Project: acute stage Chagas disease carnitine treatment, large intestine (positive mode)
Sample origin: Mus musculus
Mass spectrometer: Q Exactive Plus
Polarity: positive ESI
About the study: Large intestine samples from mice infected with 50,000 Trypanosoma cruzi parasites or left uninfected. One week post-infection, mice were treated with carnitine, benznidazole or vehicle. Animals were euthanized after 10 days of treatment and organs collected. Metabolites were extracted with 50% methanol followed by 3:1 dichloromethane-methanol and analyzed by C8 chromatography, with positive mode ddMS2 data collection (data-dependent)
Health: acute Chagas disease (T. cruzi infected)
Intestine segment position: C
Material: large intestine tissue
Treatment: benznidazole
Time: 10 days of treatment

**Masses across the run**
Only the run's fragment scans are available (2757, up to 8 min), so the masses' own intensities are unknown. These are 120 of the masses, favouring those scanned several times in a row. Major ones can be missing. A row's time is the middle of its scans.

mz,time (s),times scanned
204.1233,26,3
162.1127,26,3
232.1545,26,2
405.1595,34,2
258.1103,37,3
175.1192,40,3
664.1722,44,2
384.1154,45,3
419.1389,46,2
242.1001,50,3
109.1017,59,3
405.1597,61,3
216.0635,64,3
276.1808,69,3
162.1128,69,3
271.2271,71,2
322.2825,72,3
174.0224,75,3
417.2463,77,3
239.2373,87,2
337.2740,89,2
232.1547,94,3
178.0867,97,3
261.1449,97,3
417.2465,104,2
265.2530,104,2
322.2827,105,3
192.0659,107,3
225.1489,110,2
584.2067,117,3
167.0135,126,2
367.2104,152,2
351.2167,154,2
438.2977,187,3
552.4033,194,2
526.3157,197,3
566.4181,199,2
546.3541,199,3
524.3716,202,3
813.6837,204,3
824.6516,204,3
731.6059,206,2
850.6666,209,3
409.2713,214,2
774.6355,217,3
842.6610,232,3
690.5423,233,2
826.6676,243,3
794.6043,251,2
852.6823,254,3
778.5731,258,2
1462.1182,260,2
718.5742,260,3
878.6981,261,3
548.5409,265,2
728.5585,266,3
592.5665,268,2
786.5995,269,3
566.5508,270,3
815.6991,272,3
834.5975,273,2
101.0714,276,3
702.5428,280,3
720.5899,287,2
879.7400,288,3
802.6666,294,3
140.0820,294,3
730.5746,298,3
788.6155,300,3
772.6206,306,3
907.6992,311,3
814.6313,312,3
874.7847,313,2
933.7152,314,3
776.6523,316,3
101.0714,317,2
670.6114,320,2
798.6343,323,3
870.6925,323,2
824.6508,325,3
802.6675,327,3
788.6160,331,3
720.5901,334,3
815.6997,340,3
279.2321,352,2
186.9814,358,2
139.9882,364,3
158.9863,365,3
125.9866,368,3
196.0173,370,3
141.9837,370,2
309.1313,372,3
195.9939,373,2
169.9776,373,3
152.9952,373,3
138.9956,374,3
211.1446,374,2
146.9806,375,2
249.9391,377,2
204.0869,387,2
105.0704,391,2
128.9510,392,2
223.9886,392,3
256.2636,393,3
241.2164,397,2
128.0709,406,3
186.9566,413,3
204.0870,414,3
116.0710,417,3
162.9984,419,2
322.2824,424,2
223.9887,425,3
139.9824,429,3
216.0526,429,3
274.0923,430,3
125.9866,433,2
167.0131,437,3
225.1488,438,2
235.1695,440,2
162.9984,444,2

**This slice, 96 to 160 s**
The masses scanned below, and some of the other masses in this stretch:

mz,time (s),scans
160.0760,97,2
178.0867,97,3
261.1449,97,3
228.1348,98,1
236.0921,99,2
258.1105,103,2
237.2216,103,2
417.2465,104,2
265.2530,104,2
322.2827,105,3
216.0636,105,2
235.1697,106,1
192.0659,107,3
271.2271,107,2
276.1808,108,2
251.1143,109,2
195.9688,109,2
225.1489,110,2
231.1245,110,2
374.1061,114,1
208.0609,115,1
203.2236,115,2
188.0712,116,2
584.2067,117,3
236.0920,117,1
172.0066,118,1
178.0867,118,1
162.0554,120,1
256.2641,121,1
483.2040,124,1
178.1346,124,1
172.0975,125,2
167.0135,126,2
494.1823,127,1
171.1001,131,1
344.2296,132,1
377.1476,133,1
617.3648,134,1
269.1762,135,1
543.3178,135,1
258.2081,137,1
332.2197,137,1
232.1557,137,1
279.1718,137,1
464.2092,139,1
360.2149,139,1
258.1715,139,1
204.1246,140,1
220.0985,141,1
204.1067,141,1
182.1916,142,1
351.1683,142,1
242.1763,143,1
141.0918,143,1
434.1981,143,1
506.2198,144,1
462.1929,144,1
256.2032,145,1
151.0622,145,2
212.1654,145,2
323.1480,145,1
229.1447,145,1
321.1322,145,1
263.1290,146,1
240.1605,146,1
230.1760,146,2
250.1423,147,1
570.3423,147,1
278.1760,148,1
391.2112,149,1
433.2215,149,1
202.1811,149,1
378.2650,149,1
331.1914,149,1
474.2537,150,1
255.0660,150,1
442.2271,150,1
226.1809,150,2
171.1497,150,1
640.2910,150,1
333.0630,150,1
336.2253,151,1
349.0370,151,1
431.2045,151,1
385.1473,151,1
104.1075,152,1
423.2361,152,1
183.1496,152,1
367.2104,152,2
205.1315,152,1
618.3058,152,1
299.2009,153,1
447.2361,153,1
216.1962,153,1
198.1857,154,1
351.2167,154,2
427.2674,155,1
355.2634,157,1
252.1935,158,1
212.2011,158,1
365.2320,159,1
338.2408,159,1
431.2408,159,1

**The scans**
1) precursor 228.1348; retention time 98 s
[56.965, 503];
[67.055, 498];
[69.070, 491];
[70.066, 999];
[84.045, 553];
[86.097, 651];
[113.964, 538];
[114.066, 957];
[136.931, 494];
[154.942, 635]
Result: Tentative formulas, best first: C10H18N3O3+, score 0.12. Low-mass fragments fit 114.066 C4H8N3O+, 86.097 C5H12N+, 84.045 C4H6NO+, 70.066 C4H8N+, 69.070 C5H9+, 67.055 C5H7+.

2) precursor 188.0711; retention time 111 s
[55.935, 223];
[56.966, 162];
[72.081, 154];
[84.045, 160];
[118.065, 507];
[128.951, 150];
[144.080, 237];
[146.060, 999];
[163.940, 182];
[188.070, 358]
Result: The ion is C11H10NO2+. Possibly formed in the source. Confidence 0.99.
Peak formulas, by exact mass: m/z 84.045 C4H6NO+; m/z 118.065 C8H8N+; m/z 144.080 C10H10N+; m/z 146.060 C9H8NO+; m/z 188.070 precursor

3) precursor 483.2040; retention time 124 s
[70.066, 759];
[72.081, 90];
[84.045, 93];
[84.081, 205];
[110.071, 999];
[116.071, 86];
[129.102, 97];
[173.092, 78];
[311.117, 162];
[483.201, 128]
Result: Likely formula C20H30N6O6S ([M+H]+, ion C20H31N6O6S+). Confidence 0.95.
Peak formulas, by exact mass: m/z 70.066 C4H8N+; m/z 72.081 C4H10N+; m/z 84.045 C4H6NO+; m/z 84.081 C5H10N+; m/z 110.071 C5H8N3+; m/z 116.071 C5H10NO2+; m/z 129.102 C6H13N2O+; m/z 173.092 C7H13N2O3+; m/z 311.117 C13H19N4O3S+; m/z 483.201 precursor
Chance of each structure for C20H30N6O6S [M+H]+: CSCCC(NC(C)=O)C(=O)NC(Cc1cnc[nH]1)C(=O)N1CCCC1C(=O)NCC(=O)O (in silico) 0.23; something else 0.77

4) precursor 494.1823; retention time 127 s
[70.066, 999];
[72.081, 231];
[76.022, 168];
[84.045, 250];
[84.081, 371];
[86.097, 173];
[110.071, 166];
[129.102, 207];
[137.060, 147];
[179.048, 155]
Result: Low-mass fragments fit 110.071 C5H8N3+, 86.097 C5H12N+, 84.081 C5H10N+, 84.045 C4H6NO+, 72.081 C4H10N+, 70.066 C4H8N+.

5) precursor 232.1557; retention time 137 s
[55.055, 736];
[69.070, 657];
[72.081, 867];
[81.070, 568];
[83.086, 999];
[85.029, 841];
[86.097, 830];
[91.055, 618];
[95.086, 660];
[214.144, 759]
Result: Ion formula probably C11H22NO4+. A better scan would help confirm this. Confidence 0.71.
Peak formulas, by exact mass: m/z 55.055 C4H7+; m/z 69.070 C5H9+; m/z 72.081 C4H10N+; m/z 81.070 C6H9+; m/z 83.086 C6H11+; m/z 85.029 C4H5O2+; m/z 86.097 C5H12N+; m/z 91.055 C7H7+; m/z 95.086 C7H11+; m/z 214.144 C11H20NO3+

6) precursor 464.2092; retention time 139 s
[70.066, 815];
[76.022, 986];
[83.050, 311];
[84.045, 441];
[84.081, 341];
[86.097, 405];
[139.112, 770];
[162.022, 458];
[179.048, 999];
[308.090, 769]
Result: [M+H]+ of C19H33N3O8S. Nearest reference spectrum 4-hydroxynonenal glutathione, CCCCCC(O)C(CC=O)SCC(NC(=O)CCC(N)C(=O)O)C(=O)NCC(=O)O; the fit is partial, so an isomer is as likely.
Peak formulas, by exact mass: m/z 76.022 C2H6NS+; m/z 83.050 C5H7O+; m/z 84.045 C4H6NO+; m/z 84.081 C5H10N+; m/z 86.097 C5H12N+; m/z 139.112 C9H15O+; m/z 162.022 C5H8NO3S+; m/z 179.048 C5H11N2O3S+; m/z 308.090 C10H18N3O6S+

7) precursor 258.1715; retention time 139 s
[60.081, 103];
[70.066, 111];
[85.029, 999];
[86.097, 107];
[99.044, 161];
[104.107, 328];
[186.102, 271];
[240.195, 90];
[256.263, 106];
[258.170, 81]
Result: Fragments are those of a acylcarnitine. Mass fits CAR 6:1, C13H23NO4, as [M+H]+. Double-bond position and branching are not determined.
Peak formulas, by exact mass: m/z 60.081 C3H10N+; m/z 70.066 C4H8N+; m/z 85.029 C4H5O2+; m/z 86.097 C5H12N+; m/z 99.044 C5H7O2+; m/z 104.107 C5H14NO+; m/z 258.170 precursor

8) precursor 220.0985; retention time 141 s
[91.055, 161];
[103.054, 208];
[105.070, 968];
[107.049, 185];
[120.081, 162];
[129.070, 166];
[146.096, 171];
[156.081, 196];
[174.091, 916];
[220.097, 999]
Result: The ion is C12H14NO3+. Confidence 0.99. Likely class: Carboxylic acids and derivatives.
Peak formulas, by exact mass: m/z 91.055 C7H7+; m/z 103.054 C8H7+; m/z 105.070 C8H9+; m/z 107.049 C7H7O+; m/z 120.081 C8H10N+; m/z 129.070 C10H9+; m/z 146.096 C10H12N+; m/z 156.081 C11H10N+; m/z 174.091 C11H12NO+; m/z 220.097 precursor

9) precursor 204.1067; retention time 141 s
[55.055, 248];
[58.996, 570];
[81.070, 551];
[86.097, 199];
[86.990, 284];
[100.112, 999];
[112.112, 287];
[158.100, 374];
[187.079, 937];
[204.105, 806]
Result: Likely formula C9H17NO2S ([M+H]+, ion C9H18NO2S+). Confidence 0.98.
Peak formulas, by exact mass: m/z 55.055 C4H7+; m/z 58.996 C2H3S+; m/z 81.070 C6H9+; m/z 86.097 C5H12N+; m/z 86.990 C3H3OS+; m/z 100.112 C6H14N+; m/z 112.112 C7H14N+; m/z 158.100 C8H16NS+; m/z 187.079 C9H15O2S+; m/z 204.105 precursor
Chance of each structure for C9H17NO2S [M+H]+: 2-pentyl-1,3-thiazolidine-4-carboxylic acid, CCCCCC1NC(C(=O)O)CS1 0.27; 2-pentan-2-yl-1,3-thiazolidine-4-carboxylic acid, CCCC(C)C1NC(C(=O)O)CS1 0.12; CC(C)CCC1NC(C(=O)O)CS1 (in silico) 0.04; CCC(C)CC1NC(C(=O)O)CS1 (in silico) 0.03; something else 0.54

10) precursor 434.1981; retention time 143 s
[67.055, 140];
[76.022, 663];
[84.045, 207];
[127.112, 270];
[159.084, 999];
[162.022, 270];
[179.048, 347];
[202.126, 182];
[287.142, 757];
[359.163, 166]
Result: Likely formula C18H31N3O7S ([M+H]+, ion C18H32N3O7S+). Confidence 0.97.
Peak formulas, by exact mass: m/z 67.055 C5H7+; m/z 76.022 C2H6NS+; m/z 84.045 C4H6NO+; m/z 127.112 C8H15O+; m/z 159.084 C8H15OS+; m/z 162.022 C5H8NO3S+; m/z 179.048 C5H11N2O3S+; m/z 202.126 C10H20NOS+; m/z 287.142 C13H23N2O3S+; m/z 359.163 C16H27N2O5S+
Chance of each structure for C18H31N3O7S [M+H]+: CCCCCC(=O)CCSCC(NC(=O)CCC(N)C(=O)O)C(=O)NCC(=O)O (in silico) 0.21; something else 0.79

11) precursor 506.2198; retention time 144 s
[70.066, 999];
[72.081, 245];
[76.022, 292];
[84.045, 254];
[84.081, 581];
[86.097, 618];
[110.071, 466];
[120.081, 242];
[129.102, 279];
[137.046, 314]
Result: Low-mass fragments fit 120.081 C8H10N+, 110.071 C5H8N3+, 86.097 C5H12N+, 84.081 C5H10N+, 84.045 C4H6NO+, 72.081 C4H10N+, 70.066 C4H8N+.

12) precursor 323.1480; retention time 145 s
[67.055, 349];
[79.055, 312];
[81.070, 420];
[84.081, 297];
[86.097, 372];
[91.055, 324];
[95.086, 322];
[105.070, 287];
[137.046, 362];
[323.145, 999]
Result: Low-mass fragments fit 105.070 C8H9+, 95.086 C7H11+, 91.055 C7H7+, 86.097 C5H12N+, 84.081 C5H10N+, 81.070 C6H9+, 79.055 C6H7+, 67.055 C5H7+.

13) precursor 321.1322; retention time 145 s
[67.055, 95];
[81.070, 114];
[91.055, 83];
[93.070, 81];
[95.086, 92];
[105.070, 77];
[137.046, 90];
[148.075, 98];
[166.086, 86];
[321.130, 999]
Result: Low-mass fragments fit 105.070 C8H9+, 95.086 C7H11+, 93.070 C7H9+, 91.055 C7H7+, 81.070 C6H9+, 67.055 C5H7+.

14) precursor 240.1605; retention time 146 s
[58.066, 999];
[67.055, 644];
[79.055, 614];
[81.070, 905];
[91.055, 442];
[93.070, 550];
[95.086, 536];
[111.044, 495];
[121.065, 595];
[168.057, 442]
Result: The ion is C13H22NO3+. Confidence 1.00.
Peak formulas, by exact mass: m/z 67.055 C5H7+; m/z 79.055 C6H7+; m/z 81.070 C6H9+; m/z 91.055 C7H7+; m/z 93.070 C7H9+; m/z 95.086 C7H11+; m/z 111.044 C6H7O2+; m/z 121.065 C8H9O+

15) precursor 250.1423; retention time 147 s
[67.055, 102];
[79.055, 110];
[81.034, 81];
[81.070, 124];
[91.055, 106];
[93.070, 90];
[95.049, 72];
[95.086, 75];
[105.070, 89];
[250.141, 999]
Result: Ion formula probably C12H21NNaO3+. This ion alone may not settle the call. Confidence 0.67.
Peak formulas, by exact mass: m/z 67.055 C5H7+; m/z 79.055 C6H7+; m/z 81.034 C5H5O+; m/z 81.070 C6H9+; m/z 91.055 C7H7+; m/z 93.070 C7H9+; m/z 95.049 C6H7O+; m/z 95.086 C7H11+; m/z 105.070 C8H9+; m/z 250.141 precursor

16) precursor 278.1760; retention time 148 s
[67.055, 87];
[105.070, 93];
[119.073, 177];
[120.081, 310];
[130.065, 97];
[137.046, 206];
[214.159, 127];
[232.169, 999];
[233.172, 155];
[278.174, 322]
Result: Likely formula C16H23NO3 ([M+H]+, ion C16H24NO3+). Confidence 0.91.
Peak formulas, by exact mass: m/z 67.055 C5H7+; m/z 105.070 C8H9+; m/z 119.073 C8H9N+•; m/z 120.081 C8H10N+; m/z 130.065 C9H8N+; m/z 214.159 C15H20N+; m/z 232.169 C15H22NO+; m/z 278.174 precursor

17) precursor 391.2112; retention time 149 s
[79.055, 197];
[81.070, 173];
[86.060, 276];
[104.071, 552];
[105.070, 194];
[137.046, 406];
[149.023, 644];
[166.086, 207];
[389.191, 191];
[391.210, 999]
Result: Low-mass fragments fit 105.070 C8H9+, 104.071 C4H10NO2+, 86.060 C4H8NO+, 81.070 C6H9+, 79.055 C6H7+.

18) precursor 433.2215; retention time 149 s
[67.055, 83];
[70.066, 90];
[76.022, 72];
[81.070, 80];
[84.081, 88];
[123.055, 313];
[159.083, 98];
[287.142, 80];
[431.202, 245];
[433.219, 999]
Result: Low-mass fragments fit 84.081 C5H10N+, 81.070 C6H9+, 70.066 C4H8N+, 67.055 C5H7+.

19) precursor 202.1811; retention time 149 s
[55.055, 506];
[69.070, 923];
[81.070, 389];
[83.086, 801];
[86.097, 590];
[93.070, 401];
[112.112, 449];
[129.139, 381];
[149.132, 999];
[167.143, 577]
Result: Ion formula probably C11H24NO2+. Confidence 0.74.
Peak formulas, by exact mass: m/z 55.055 C4H7+; m/z 69.070 C5H9+; m/z 81.070 C6H9+; m/z 83.086 C6H11+; m/z 86.097 C5H12N+; m/z 93.070 C7H9+; m/z 112.112 C7H14N+; m/z 149.132 C11H17+; m/z 167.143 C11H19O+

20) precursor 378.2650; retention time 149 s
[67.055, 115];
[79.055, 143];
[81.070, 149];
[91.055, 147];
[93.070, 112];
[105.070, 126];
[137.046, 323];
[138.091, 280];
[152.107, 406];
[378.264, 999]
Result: Ion formula probably C22H36NO4+. This ion alone may not settle the call. Confidence 0.79.
Peak formulas, by exact mass: m/z 67.055 C5H7+; m/z 79.055 C6H7+; m/z 81.070 C6H9+; m/z 91.055 C7H7+; m/z 93.070 C7H9+; m/z 105.070 C8H9+; m/z 138.091 C8H12NO+; m/z 152.107 C9H14NO+; m/z 378.264 precursor

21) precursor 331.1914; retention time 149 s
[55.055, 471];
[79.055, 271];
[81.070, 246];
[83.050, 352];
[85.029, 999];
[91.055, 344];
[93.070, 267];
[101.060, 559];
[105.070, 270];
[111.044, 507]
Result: Ion formula probably C20H27O4+. Confidence 0.81.
Peak formulas, by exact mass: m/z 55.055 C4H7+; m/z 79.055 C6H7+; m/z 81.070 C6H9+; m/z 83.050 C5H7O+; m/z 85.029 C4H5O2+; m/z 91.055 C7H7+; m/z 93.070 C7H9+; m/z 101.060 C5H9O2+; m/z 105.070 C8H9+; m/z 111.044 C6H7O2+

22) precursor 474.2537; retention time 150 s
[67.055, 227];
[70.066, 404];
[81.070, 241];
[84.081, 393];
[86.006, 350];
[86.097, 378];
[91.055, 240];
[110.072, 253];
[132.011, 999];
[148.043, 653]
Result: Ion formula probably C23H40NO7S+. This ion alone may not settle the call. Confidence 0.77.
Peak formulas, by exact mass: m/z 67.055 C5H7+; m/z 70.066 C4H8N+; m/z 81.070 C6H9+; m/z 84.081 C5H10N+; m/z 86.006 C3H4NS+; m/z 86.097 C5H12N+; m/z 91.055 C7H7+; m/z 132.011 C4H6NO2S+; m/z 148.043 C5H10NO2S+

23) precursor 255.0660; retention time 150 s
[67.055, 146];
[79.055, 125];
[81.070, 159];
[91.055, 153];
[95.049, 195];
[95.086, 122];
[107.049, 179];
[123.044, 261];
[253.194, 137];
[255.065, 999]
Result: Low-mass fragments fit 107.049 C7H7O+, 91.055 C7H7+, 67.055 C5H7+.

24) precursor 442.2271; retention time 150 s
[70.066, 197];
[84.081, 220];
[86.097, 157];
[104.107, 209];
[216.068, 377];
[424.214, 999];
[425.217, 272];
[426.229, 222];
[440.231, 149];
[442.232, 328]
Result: Tentative formulas, best first: C22H36NO6S+, score 0.36. Low-mass fragments fit 104.107 C5H14NO+, 86.097 C5H12N+, 84.081 C5H10N+, 70.066 C4H8N+.

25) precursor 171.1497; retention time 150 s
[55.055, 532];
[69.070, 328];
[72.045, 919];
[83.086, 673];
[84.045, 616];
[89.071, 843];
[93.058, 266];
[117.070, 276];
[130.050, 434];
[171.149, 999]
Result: Ion formula probably C9H19N2O+. Confidence 0.54.
Peak formulas, by exact mass: m/z 55.055 C4H7+; m/z 69.070 C5H9+; m/z 72.045 C3H6NO+; m/z 83.086 C6H11+; m/z 84.045 C4H6NO+; m/z 89.071 C3H9N2O+; m/z 93.058 C6H7N+•; m/z 171.149 precursor

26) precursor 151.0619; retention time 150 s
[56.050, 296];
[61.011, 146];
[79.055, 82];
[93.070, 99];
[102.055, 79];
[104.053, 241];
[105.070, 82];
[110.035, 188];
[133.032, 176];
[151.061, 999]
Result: The ion is C6H7N4O+.

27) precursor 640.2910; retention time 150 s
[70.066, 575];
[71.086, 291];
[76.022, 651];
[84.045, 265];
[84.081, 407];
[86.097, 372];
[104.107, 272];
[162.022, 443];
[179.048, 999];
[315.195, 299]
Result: Ion formula probably C30H46N3O10S+. Confidence 0.85.
Peak formulas, by exact mass: m/z 70.066 C4H8N+; m/z 71.086 C5H11+; m/z 76.022 C2H6NS+; m/z 84.045 C4H6NO+; m/z 84.081 C5H10N+; m/z 86.097 C5H12N+; m/z 104.107 C5H14NO+; m/z 162.022 C5H8NO3S+; m/z 179.048 C5H11N2O3S+

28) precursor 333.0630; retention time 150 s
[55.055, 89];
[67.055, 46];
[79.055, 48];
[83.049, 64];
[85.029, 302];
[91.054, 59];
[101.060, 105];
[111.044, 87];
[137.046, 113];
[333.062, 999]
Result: Low-mass fragments fit 101.060 C5H9O2+, 91.054 C7H7+, 85.029 C4H5O2+, 83.049 C5H7O+, 79.055 C6H7+, 67.055 C5H7+, 55.055 C4H7+.

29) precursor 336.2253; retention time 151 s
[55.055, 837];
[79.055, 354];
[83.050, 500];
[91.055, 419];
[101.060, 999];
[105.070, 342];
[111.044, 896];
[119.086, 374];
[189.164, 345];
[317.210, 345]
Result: Ion formula probably C20H31O4+. What was isolated is the M+1 isotope of that ion. Confidence 0.86.

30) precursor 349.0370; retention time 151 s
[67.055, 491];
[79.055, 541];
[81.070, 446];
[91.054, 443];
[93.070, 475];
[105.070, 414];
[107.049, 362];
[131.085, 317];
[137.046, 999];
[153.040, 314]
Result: Likely Sulfadimethoxine, COc1cc(NS(=O)(=O)c2ccc(N)cc2)nc(OC)n1 (C12H14N4O4S, [M+K]+). A better scan would help confirm this. Confidence 0.74.
Peak formulas, by exact mass: m/z 67.055 C5H7+; m/z 79.055 C6H7+; m/z 81.070 C6H9+; m/z 91.054 C7H7+; m/z 93.070 C7H9+; m/z 105.070 C8H9+; m/z 107.049 C7H7O+; m/z 131.085 C10H11+; m/z 137.046 C5H5N4O+; m/z 153.040 C5H5N4O2+
Chance of each structure for C12H14N4O4S [M+K]+: Sulfadimethoxine, COc1cc(NS(=O)(=O)c2ccc(N)cc2)nc(OC)n1 0.74; something else 0.26

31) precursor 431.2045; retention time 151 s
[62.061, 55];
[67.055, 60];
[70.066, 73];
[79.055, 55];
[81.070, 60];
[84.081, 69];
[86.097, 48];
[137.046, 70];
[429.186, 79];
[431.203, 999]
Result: Low-mass fragments fit 86.097 C5H12N+, 84.081 C5H10N+, 81.070 C6H9+, 79.055 C6H7+, 70.066 C4H8N+, 67.055 C5H7+, 62.061 C2H8NO+.

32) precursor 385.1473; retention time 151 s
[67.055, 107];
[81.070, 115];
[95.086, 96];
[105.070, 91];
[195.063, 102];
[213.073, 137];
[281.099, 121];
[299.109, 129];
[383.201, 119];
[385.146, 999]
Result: Low-mass fragments fit 105.070 C8H9+, 95.086 C7H11+, 81.070 C6H9+, 67.055 C5H7+.

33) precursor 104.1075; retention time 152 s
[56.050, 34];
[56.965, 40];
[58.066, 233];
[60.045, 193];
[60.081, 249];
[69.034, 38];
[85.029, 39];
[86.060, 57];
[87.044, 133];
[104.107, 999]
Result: Ion formula probably C5H14NO+. Confidence 0.83.
Peak formulas, by exact mass: m/z 56.050 C3H6N+; m/z 58.066 C3H8N+; m/z 60.045 C2H6NO+; m/z 60.081 C3H10N+; m/z 104.107 precursor

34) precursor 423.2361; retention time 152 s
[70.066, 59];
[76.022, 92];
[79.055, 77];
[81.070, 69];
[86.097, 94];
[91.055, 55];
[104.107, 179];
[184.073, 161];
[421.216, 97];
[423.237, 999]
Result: Low-mass fragments fit 104.107 C5H14NO+, 91.055 C7H7+, 86.097 C5H12N+, 81.070 C6H9+, 79.055 C6H7+, 70.066 C4H8N+.

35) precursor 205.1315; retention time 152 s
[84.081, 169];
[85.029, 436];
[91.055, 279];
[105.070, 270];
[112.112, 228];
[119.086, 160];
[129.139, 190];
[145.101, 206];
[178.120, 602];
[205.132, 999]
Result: The ion is C10H18N2NaO+. A better scan would help confirm this. Confidence 0.92.
Peak formulas, by exact mass: m/z 84.081 C5H10N+; m/z 91.055 C7H7+; m/z 105.070 C8H9+; m/z 112.112 C7H14N+; m/z 119.086 C9H11+; m/z 129.139 C7H17N2+; m/z 178.120 C9H17NNaO+; m/z 205.132 precursor

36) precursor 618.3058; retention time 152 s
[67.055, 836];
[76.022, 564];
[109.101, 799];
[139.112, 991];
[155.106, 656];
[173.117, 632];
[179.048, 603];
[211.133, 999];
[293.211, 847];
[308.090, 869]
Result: Low-mass fragments fit 109.101 C8H13+, 67.055 C5H7+.

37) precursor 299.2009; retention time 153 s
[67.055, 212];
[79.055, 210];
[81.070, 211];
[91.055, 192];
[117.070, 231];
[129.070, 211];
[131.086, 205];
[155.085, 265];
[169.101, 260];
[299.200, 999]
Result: The ion is C20H27O2+. Confidence 1.00.
Peak formulas, by exact mass: m/z 67.055 C5H7+; m/z 79.055 C6H7+; m/z 81.070 C6H9+; m/z 91.055 C7H7+; m/z 117.070 C9H9+; m/z 129.070 C10H9+; m/z 131.086 C10H11+; m/z 155.085 C12H11+; m/z 169.101 C13H13+; m/z 299.200 precursor

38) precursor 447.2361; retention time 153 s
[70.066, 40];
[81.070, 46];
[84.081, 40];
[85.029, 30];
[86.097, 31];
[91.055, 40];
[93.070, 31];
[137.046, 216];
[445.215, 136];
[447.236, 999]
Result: Low-mass fragments fit 93.070 C7H9+, 91.055 C7H7+, 86.097 C5H12N+, 85.029 C4H5O2+, 84.081 C5H10N+, 81.070 C6H9+, 70.066 C4H8N+.

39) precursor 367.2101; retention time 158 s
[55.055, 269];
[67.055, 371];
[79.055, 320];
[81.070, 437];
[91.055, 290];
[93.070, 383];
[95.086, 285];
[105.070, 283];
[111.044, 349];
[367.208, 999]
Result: Likely formula C18H32O6 ([M+Na]+, ion C18H32NaO6+). Confidence 0.86.
Peak formulas, by exact mass: m/z 55.055 C4H7+; m/z 67.055 C5H7+; m/z 79.055 C6H7+; m/z 81.070 C6H9+; m/z 91.055 C7H7+; m/z 93.070 C7H9+; m/z 95.086 C7H11+; m/z 105.070 C8H9+; m/z 111.044 C6H7O2+; m/z 367.208 precursor

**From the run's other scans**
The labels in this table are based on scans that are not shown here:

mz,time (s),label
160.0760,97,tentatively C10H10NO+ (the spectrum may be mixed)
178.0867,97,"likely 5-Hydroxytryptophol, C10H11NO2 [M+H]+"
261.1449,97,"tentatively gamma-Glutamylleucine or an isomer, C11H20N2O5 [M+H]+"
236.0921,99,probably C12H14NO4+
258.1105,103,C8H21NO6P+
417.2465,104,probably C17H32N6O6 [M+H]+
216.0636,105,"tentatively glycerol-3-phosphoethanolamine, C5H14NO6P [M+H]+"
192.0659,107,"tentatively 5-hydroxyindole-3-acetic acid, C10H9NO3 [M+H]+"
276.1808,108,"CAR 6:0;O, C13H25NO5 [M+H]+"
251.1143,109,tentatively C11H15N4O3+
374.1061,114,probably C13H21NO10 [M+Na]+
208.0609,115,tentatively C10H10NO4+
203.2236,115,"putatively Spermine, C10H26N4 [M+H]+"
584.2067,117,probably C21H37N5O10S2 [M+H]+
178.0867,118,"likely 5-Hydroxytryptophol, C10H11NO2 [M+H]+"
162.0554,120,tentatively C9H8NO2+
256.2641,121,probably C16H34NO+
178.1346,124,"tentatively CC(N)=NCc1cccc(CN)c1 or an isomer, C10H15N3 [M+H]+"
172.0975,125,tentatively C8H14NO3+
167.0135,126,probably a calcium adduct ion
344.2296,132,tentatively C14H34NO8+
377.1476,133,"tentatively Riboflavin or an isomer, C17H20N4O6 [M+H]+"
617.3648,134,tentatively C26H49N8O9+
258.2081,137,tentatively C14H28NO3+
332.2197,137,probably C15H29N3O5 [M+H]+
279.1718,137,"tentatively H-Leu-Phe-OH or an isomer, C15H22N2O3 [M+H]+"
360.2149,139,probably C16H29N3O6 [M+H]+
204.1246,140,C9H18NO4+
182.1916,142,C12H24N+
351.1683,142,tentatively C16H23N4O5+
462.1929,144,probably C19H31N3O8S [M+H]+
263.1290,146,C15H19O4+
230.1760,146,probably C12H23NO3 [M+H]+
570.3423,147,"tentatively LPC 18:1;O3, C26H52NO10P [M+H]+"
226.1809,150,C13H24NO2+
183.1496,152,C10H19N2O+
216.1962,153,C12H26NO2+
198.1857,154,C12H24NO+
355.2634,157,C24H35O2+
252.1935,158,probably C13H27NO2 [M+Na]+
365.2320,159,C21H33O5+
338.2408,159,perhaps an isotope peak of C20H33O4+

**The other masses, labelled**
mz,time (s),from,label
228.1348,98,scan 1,unknown
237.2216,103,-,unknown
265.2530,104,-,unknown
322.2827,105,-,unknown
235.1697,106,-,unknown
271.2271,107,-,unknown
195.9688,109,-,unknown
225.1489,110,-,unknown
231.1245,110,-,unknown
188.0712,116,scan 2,C11H10NO2+
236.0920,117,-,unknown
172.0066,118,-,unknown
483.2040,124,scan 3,probably C20H30N6O6S [M+H]+
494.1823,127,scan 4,unknown
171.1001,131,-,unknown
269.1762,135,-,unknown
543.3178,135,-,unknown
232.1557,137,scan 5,tentatively C11H22NO4+
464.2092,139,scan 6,"tentatively 4-hydroxynonenal glutathione or an isomer, C19H33N3O8S [M+H]+"
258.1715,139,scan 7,"CAR 6:1, C13H23NO4 [M+H]+"
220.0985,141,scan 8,C12H14NO3+
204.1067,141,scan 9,probably C9H17NO2S [M+H]+
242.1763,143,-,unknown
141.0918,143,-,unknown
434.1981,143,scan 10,probably C18H31N3O7S [M+H]+
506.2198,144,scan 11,unknown
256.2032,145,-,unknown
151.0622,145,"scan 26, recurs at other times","probably C6H7N4O+ (perhaps background, or a peak's tail)"
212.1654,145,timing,probably [M+H-H2O]+ of the molecule that gives 230.1760 (C12H23NO3)
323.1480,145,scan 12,unknown
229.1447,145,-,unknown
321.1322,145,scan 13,unknown
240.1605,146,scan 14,C13H22NO3+
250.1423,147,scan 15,tentatively C12H21NNaO3+
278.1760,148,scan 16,probably C16H23NO3 [M+H]+
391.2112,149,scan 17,unknown
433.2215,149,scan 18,unknown
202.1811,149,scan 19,tentatively C11H24NO2+
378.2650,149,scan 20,tentatively C22H36NO4+
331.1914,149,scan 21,tentatively C20H27O4+
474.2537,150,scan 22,tentatively C23H40NO7S+
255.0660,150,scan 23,unknown
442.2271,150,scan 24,unknown
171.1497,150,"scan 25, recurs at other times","tentatively C9H19N2O+ (perhaps background, or a peak's tail)"
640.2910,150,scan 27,tentatively C30H46N3O10S+
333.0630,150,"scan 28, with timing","probably [M+Na]+ of the molecule that gives 349.0370 (likely Sulfadimethoxine), often an added standard"
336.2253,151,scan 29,perhaps an isotope peak of C20H31O4+
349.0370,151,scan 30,"likely Sulfadimethoxine, C12H14N4O4S [M+K]+, often an added standard"
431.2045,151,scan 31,unknown
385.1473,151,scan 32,unknown
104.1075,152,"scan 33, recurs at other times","tentatively C5H14NO+ (perhaps background, or a peak's tail)"
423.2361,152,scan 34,unknown
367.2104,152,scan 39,probably C18H32O6 [M+Na]+
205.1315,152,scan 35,probably C10H18N2NaO+
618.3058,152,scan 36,unknown
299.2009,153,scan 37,C20H27O2+
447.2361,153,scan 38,unknown
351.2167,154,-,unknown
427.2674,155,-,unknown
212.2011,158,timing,probably [M+H-H2O]+ of the molecule that gives 252.1935 (C13H27NO2)
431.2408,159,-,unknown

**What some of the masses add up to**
- At 146 s, 2 masses probably come from one molecule, C12H23NO3: 230.1760 [M+H]+ and 212.1654 [M+H-H2O]+.
- At 151 s, 2 masses probably come from one molecule, likely Sulfadimethoxine (C12H14N4O4S), often an added standard: 349.0370 [M+K]+ and 333.0630 [M+Na]+.
- At 158 s, 2 masses probably come from one molecule, C13H27NO2: 252.1935 [M+Na]+ and 212.2011 [M+H-H2O]+.